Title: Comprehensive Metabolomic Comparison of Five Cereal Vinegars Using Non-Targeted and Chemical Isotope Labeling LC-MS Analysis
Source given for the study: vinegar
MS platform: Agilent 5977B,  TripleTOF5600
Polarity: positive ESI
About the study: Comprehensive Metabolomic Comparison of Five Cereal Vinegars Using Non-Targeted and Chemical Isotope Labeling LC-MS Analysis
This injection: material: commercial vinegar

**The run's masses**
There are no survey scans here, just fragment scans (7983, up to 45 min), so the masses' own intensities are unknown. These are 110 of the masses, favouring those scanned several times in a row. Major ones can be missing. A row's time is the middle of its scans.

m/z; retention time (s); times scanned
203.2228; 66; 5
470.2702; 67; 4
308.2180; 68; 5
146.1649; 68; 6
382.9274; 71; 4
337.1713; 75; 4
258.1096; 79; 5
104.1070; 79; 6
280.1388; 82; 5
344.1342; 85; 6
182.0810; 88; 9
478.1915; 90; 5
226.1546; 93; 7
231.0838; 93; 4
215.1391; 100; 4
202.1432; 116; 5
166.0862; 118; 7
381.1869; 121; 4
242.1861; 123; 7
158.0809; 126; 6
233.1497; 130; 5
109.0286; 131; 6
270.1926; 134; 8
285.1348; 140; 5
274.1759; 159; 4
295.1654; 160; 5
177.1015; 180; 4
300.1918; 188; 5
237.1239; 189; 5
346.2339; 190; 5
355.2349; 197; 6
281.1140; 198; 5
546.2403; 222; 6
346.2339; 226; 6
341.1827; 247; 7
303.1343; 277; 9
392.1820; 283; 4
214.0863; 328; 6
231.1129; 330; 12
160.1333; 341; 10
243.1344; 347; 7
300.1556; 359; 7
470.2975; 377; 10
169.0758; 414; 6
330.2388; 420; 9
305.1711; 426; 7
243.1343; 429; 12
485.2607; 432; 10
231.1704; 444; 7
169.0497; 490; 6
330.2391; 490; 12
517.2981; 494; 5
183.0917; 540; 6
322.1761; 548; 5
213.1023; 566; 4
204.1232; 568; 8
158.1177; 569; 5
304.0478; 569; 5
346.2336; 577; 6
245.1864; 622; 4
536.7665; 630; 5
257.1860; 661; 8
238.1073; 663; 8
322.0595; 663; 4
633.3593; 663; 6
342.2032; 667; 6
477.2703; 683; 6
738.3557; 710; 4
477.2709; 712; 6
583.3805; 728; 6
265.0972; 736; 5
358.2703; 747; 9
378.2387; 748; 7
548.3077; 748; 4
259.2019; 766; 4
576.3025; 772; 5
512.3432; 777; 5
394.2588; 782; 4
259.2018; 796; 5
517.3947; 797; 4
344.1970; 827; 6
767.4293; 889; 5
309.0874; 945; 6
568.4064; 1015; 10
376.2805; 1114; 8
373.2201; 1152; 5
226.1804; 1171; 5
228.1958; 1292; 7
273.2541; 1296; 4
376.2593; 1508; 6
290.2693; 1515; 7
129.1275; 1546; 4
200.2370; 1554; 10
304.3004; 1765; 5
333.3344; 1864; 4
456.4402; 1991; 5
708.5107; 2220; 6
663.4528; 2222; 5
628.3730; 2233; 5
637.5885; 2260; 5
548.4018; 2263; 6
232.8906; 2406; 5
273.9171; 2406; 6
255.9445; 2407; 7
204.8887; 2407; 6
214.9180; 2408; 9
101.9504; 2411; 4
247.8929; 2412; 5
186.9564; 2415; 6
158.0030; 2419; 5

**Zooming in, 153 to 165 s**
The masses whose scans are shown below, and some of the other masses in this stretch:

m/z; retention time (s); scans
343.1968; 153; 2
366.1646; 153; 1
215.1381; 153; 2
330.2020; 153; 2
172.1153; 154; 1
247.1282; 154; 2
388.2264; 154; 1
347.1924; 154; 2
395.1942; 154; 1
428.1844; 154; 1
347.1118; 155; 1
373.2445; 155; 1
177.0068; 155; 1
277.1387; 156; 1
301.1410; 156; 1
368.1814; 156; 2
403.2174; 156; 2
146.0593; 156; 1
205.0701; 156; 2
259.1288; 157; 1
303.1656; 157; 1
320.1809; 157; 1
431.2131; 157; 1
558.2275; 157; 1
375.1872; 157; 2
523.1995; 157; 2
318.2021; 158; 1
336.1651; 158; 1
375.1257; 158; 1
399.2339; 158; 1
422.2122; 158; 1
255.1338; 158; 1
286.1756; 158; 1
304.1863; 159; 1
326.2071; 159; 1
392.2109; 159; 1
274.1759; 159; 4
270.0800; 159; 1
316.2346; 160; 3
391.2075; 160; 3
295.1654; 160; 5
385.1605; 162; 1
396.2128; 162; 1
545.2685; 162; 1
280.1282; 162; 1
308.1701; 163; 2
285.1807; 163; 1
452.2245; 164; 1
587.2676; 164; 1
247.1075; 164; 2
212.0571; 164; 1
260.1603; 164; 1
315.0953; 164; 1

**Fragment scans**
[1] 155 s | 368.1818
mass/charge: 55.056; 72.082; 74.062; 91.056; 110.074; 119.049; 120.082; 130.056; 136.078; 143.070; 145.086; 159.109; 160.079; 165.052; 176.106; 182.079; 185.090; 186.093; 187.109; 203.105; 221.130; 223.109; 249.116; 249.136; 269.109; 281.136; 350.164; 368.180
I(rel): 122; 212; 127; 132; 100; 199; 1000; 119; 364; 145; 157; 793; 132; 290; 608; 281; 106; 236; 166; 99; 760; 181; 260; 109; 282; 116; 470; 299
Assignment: C17H26N3O6+; most likely C17H25N3O6 as [M+H]+. No structure assigned. This scan alone may not settle the call. (p = 0.76).
Fragment ions: 72.082: C4H10N+; 119.049: C8H7O+; 120.082: C8H10N+; 143.070: C7H11O3+; 145.086: C7H13O3+; 165.052: C4H9N2O5+; 176.106: C11H14NO+; 186.093: C12H12NO+; 187.109: C8H15N2O3+; 221.130: C12H17N2O2+; 223.109: C11H15N2O3+; 281.136: C13H19N3O4+•; 368.180: precursor
Structure candidates for C17H25N3O6 [M+H]+, most likely first: Val-Ser-Tyr, CC(C)C(N)C(=O)NC(CO)C(=O)NC(Cc1ccc(O)cc1)C(=O)O 0.16; Ser-Val-Tyr, CC(C)C(NC(=O)C(N)CO)C(=O)NC(Cc1ccc(O)cc1)C(=O)O 0.15; none of these 0.69

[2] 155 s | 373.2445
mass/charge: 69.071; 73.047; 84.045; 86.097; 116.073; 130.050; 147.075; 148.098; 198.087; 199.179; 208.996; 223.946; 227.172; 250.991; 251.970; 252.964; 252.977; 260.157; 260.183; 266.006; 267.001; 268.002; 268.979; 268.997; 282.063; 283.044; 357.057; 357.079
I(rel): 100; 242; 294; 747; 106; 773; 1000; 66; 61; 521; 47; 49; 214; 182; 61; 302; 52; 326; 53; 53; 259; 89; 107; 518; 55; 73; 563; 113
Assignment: C17H33N4O5+; most likely C17H32N4O5 as [M+H]+. No structure assigned.

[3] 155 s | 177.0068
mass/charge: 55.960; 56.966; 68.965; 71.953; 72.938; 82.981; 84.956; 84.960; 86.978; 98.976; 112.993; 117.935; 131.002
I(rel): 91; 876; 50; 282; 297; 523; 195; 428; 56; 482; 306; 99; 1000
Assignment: Probably not a sample metabolite as such: calcium adduct ion, CaC4H9O5+. (p = 0.88)

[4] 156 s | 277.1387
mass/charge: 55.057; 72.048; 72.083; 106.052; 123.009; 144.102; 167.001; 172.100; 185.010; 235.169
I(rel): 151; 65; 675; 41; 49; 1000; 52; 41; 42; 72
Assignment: C11H21N2O6+; most likely C11H20N2O6 as [M+H]+. No structure assigned. (p = 0.97).
Fragment ions: 144.102: C7H14NO2+

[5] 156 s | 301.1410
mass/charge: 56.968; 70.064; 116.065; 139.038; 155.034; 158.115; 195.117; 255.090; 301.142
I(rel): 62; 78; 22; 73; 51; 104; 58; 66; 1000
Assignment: Tentative composition C13H21N2O6+. This ion alone may not settle the call.

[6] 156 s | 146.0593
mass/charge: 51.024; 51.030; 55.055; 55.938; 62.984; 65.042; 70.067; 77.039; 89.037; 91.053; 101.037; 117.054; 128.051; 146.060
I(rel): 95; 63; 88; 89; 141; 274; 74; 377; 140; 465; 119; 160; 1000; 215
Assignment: The ion is C9H8NO+. (p = 0.99).
Fragment ions: 51.024: C4H3+ (loss of C5H5NO); 77.039: C6H5+ (loss of C3H3NO); 128.051: C9H6N+ (loss of H2O); 146.060: precursor

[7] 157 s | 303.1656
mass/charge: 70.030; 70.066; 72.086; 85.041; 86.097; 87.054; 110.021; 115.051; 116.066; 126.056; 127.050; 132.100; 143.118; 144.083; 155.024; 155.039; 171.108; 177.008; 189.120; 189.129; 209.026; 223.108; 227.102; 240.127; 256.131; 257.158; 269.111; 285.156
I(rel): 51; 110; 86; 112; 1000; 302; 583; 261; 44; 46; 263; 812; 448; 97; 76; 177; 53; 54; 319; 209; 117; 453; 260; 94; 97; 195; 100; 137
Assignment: C12H23N4O5+; most likely C12H22N4O5 as [M+H]+. No structure assigned. (p = 0.92).
Fragment ions: 70.030: C3H4NO+; 70.066: C4H8N+; 86.097: C5H12N+; 115.051: C4H7N2O2+; 126.056: C6H8NO2+; 127.050: C5H7N2O2+; 143.118: C7H15N2O+; 223.108: C11H15N2O3+; 227.102: C10H15N2O4+ (loss of C2H8N2O); 256.131: C11H18N3O4+ (loss of CH5NO); 285.156: C12H21N4O4+ (loss of H2O)
Structure candidates for C12H22N4O5 [M+H]+, most likely first: Asn-Gly-Ile, CCC(C)C(NC(=O)CNC(=O)C(N)CC(N)=O)C(=O)O 0.11; Asn-Gly-Leu, CC(C)CC(NC(=O)CNC(=O)C(N)CC(N)=O)C(=O)O 0.06; none of these 0.83

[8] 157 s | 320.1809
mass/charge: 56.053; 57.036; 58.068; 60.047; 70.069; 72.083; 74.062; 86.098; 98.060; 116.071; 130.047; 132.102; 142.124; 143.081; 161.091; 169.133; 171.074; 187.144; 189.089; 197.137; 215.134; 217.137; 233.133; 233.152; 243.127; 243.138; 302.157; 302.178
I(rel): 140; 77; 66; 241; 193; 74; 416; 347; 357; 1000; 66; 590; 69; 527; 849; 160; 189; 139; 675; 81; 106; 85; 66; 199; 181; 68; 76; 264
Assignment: C13H26N3O6+; most likely C13H25N3O6 as [M+H]+. No structure assigned. This scan alone may not settle the call. (p = 0.89).
Fragment ions: 98.060: C5H8NO+; 116.071: C5H10NO2+; 132.102: C6H14NO2+; 143.081: C6H11N2O2+; 169.133: C9H17N2O+; 187.144: C9H19N2O2+; 189.089: C10H11N3O+•

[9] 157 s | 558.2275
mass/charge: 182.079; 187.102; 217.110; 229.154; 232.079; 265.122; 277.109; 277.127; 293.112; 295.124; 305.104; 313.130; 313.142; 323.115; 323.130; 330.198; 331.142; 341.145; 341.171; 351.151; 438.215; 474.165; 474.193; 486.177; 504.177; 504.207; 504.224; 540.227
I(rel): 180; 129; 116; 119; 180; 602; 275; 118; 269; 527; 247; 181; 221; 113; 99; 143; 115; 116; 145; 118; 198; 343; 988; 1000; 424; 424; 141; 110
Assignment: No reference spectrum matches. No confident formula.

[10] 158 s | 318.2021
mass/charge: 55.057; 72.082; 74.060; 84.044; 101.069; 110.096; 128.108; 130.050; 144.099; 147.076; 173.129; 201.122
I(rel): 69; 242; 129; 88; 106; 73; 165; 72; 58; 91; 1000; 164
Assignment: Tentatively Thr-Val-Val, CC(C)C(NC(=O)C(NC(=O)C(N)C(C)O)C(C)C)C(=O)O or a related isomer (C14H27N3O5, [M+H]+). (p = 0.57). Likely class: Polypeptides.
Fragment ions: 72.082: C4H10N+; 74.060: C3H8NO+; 84.044: C4H6NO+; 110.096: C7H12N+; 128.108: C7H14NO+; 130.050: C5H8NO3+; 147.076: C5H11N2O3+; 173.129: C8H17N2O2+

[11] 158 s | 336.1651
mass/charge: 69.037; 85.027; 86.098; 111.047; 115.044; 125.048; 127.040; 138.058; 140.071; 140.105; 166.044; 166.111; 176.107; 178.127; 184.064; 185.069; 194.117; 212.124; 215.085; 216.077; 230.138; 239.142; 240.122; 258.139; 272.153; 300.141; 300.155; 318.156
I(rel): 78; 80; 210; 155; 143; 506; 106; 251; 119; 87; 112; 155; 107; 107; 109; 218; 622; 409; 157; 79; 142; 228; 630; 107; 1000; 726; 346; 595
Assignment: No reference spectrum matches. No confident formula. Losses from the precursor: H2O to 318.156.

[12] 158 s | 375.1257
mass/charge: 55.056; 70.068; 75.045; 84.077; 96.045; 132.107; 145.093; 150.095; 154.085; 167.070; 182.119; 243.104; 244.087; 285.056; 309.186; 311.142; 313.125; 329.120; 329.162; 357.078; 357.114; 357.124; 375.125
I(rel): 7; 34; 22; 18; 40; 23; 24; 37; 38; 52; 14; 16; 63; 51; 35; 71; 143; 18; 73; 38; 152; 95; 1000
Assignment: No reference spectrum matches. No confident formula. Losses from the precursor: CH2O2 to 329.120. By mass alone: 75.045 C3H7O2+.

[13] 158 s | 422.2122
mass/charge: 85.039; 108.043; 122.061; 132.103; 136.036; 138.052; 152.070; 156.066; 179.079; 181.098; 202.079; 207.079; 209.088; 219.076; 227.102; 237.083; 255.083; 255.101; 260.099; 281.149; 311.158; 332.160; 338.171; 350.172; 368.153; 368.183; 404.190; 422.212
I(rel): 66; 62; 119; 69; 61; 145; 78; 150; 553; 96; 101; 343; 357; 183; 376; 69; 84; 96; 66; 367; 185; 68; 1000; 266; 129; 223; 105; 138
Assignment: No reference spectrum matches. No confident formula. Losses from the precursor: 3 H2O to 368.183. By mass alone: 132.103 C6H14NO2+.

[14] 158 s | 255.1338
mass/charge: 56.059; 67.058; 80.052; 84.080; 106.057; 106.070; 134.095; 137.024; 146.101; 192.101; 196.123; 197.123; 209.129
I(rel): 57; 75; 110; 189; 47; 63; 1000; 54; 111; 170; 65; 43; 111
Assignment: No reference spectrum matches. Ranked ion formulas (unconfirmed): C12H19N2O4+, score 0.78. If right, neutral C12H18N2O4, [M+H]+. Assuming C12H19N2O4+: fragment formulas: 209.129 C11H17N2O2+, 192.101 C11H14NO2+, 137.024 C7H5O3+, 84.080 C5H10N+. Losses from the precursor: CH2O2 to 209.129.

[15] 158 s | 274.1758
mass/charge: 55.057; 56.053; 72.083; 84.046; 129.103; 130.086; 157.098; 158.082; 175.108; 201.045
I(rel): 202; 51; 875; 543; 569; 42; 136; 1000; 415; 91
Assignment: C12H24N3O4+; most likely C12H23N3O4 as [M+H]+. No structure assigned. (p = 0.97). Likely class: Carboxylic acids and derivatives.
Fragment ions: 84.046: C4H6NO+; 129.103: C6H13N2O+; 130.086: C6H12NO2+; 157.098: C7H13N2O2+; 158.082: C7H12NO3+; 175.108: C7H15N2O3+ (loss of C5H9NO)
Structure candidates for C12H23N3O4 [M+H]+, most likely first: CCNC(=O)CCC(NC(=O)C(N)C(C)C)C(=O)O 0.16; CCOC(=O)C(CCC(N)=O)NC(=O)C(N)C(C)C (in silico) 0.05; none of these 0.79

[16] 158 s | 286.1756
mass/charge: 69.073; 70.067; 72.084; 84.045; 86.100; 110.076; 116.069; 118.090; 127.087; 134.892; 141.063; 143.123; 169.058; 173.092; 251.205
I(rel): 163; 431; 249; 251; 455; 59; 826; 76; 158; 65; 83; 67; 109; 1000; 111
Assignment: The ion is C13H24N3O4+. This ion alone may not settle the call.

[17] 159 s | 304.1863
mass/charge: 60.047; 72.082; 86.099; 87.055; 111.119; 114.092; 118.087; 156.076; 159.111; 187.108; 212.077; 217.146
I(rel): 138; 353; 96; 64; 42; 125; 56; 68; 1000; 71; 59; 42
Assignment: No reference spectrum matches. No confident formula. By mass alone: 118.087 C5H12NO2+, 114.092 C6H12NO+, 87.055 C3H7N2O+.

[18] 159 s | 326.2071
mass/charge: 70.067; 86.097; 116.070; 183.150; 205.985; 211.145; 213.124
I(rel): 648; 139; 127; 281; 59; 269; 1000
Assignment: Tentatively Ile-Pro-Pro, CCC(C)C(N)C(=O)N1CCCC1C(=O)N1CCCC1C(=O)O or a related isomer (C16H27N3O4, [M+H]+). (p = 0.56). Likely class: Polypeptides.
Fragment ions: 86.097: C5H12N+; 116.070: C5H10NO2+; 183.150: C10H19N2O+; 211.145: C11H19N2O2+; 213.124: C10H17N2O3+

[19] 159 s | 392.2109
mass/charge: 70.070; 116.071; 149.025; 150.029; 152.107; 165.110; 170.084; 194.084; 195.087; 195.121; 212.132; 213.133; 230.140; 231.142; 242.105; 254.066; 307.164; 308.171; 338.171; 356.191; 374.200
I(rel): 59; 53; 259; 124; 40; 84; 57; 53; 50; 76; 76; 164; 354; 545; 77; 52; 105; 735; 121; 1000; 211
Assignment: The ion is C17H31N2O8+. What was isolated is the M+1 isotope of that ion.

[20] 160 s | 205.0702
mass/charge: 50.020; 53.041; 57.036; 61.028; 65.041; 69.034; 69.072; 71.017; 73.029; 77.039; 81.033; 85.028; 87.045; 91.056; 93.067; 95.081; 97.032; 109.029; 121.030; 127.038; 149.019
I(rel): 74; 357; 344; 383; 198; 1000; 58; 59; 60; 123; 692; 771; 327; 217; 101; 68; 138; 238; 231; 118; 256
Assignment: The ion is C8H13O6+. (p = 1.00).
Fragment ions: 61.028: C2H5O2+; 69.034: C4H5O+; 73.029: C3H5O2+; 77.039: C6H5+; 81.033: C5H5O+; 85.028: C4H5O2+; 87.045: C4H7O2+; 109.029: C6H5O2+; 121.030: C7H5O2+

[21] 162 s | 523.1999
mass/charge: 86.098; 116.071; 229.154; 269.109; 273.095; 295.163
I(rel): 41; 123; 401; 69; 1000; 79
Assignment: C20H36NaO14+; most likely C10H18O7 as [2M+Na]+. No structure assigned. This ion alone may not settle the call. (p = 0.92).
Fragment ions: 273.095: C10H18NaO7+

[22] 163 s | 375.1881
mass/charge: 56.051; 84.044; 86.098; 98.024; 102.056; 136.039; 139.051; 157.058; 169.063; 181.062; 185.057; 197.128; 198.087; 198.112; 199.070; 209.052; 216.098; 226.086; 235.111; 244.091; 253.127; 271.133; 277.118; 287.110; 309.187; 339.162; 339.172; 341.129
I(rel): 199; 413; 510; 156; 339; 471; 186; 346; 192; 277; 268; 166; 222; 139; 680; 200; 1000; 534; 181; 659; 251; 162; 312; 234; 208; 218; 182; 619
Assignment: C15H27N4O7+; most likely C15H26N4O7 as [M+H]+. No structure assigned. This scan alone may not settle the call. (p = 0.88).
Fragment ions: 84.044: C4H6NO+; 98.024: C4H4NO2+; 102.056: C4H8NO2+; 136.039: C7H6NO2+; 139.051: C6H7N2O2+; 169.063: C10H7N3+•; 181.062: C8H9N2O3+; 185.057: C7H9N2O4+; 197.128: C10H17N2O2+; 198.087: C8H12N3O3+; 198.112: C10H16NO3+; 209.052: C4H9N4O6+; 216.098: C8H14N3O4+; 226.086: C14H12NO2+; 277.118: C14H17N2O4+; 287.110: C11H17N3O6+•

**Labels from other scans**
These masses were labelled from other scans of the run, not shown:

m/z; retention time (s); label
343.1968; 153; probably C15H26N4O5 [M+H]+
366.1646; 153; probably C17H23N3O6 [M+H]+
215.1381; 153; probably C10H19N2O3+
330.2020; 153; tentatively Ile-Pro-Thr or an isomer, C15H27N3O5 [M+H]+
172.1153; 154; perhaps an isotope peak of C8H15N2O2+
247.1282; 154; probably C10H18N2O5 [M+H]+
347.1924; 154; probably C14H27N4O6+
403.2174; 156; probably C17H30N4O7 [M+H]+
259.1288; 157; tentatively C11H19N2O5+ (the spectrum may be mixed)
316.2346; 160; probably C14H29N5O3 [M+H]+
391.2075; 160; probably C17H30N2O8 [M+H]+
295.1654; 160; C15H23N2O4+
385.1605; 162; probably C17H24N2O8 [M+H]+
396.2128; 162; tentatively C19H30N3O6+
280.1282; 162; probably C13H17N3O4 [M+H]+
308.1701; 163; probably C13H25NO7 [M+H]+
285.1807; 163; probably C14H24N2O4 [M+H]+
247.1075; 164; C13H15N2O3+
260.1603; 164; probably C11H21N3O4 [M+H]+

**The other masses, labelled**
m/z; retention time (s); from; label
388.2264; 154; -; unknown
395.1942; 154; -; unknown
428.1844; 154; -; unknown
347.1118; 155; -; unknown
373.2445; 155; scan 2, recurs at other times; probably C17H32N4O5 [M+H]+ (perhaps background, or a peak's tail)
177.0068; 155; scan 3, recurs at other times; probably a calcium adduct ion (perhaps background, or a peak's tail)
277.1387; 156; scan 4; probably C11H20N2O6 [M+H]+
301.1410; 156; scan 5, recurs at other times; tentatively C13H21N2O6+ (perhaps background, or a peak's tail)
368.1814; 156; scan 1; probably C17H25N3O6 [M+H]+
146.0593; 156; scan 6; C9H8NO+
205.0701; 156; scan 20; C8H13O6+
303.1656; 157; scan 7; probably C12H22N4O5 [M+H]+
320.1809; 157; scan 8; probably C13H25N3O6 [M+H]+
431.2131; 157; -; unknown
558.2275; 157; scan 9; unknown
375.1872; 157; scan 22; probably C15H26N4O7 [M+H]+
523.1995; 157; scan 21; probably C10H18O7 [2M+Na]+
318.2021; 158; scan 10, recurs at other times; tentatively Thr-Val-Val or an isomer, C14H27N3O5 [M+H]+ (perhaps background, or a peak's tail)
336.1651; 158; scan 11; unknown
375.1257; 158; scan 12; unknown
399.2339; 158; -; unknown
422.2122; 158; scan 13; unknown
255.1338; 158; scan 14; unknown
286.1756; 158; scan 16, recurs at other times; probably C13H24N3O4+ (perhaps background, or a peak's tail)
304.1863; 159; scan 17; unknown
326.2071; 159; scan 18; tentatively Ile-Pro-Pro or an isomer, C16H27N3O4 [M+H]+
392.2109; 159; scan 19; perhaps an isotope peak of C17H31N2O8+
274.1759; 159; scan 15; probably C12H23N3O4 [M+H]+
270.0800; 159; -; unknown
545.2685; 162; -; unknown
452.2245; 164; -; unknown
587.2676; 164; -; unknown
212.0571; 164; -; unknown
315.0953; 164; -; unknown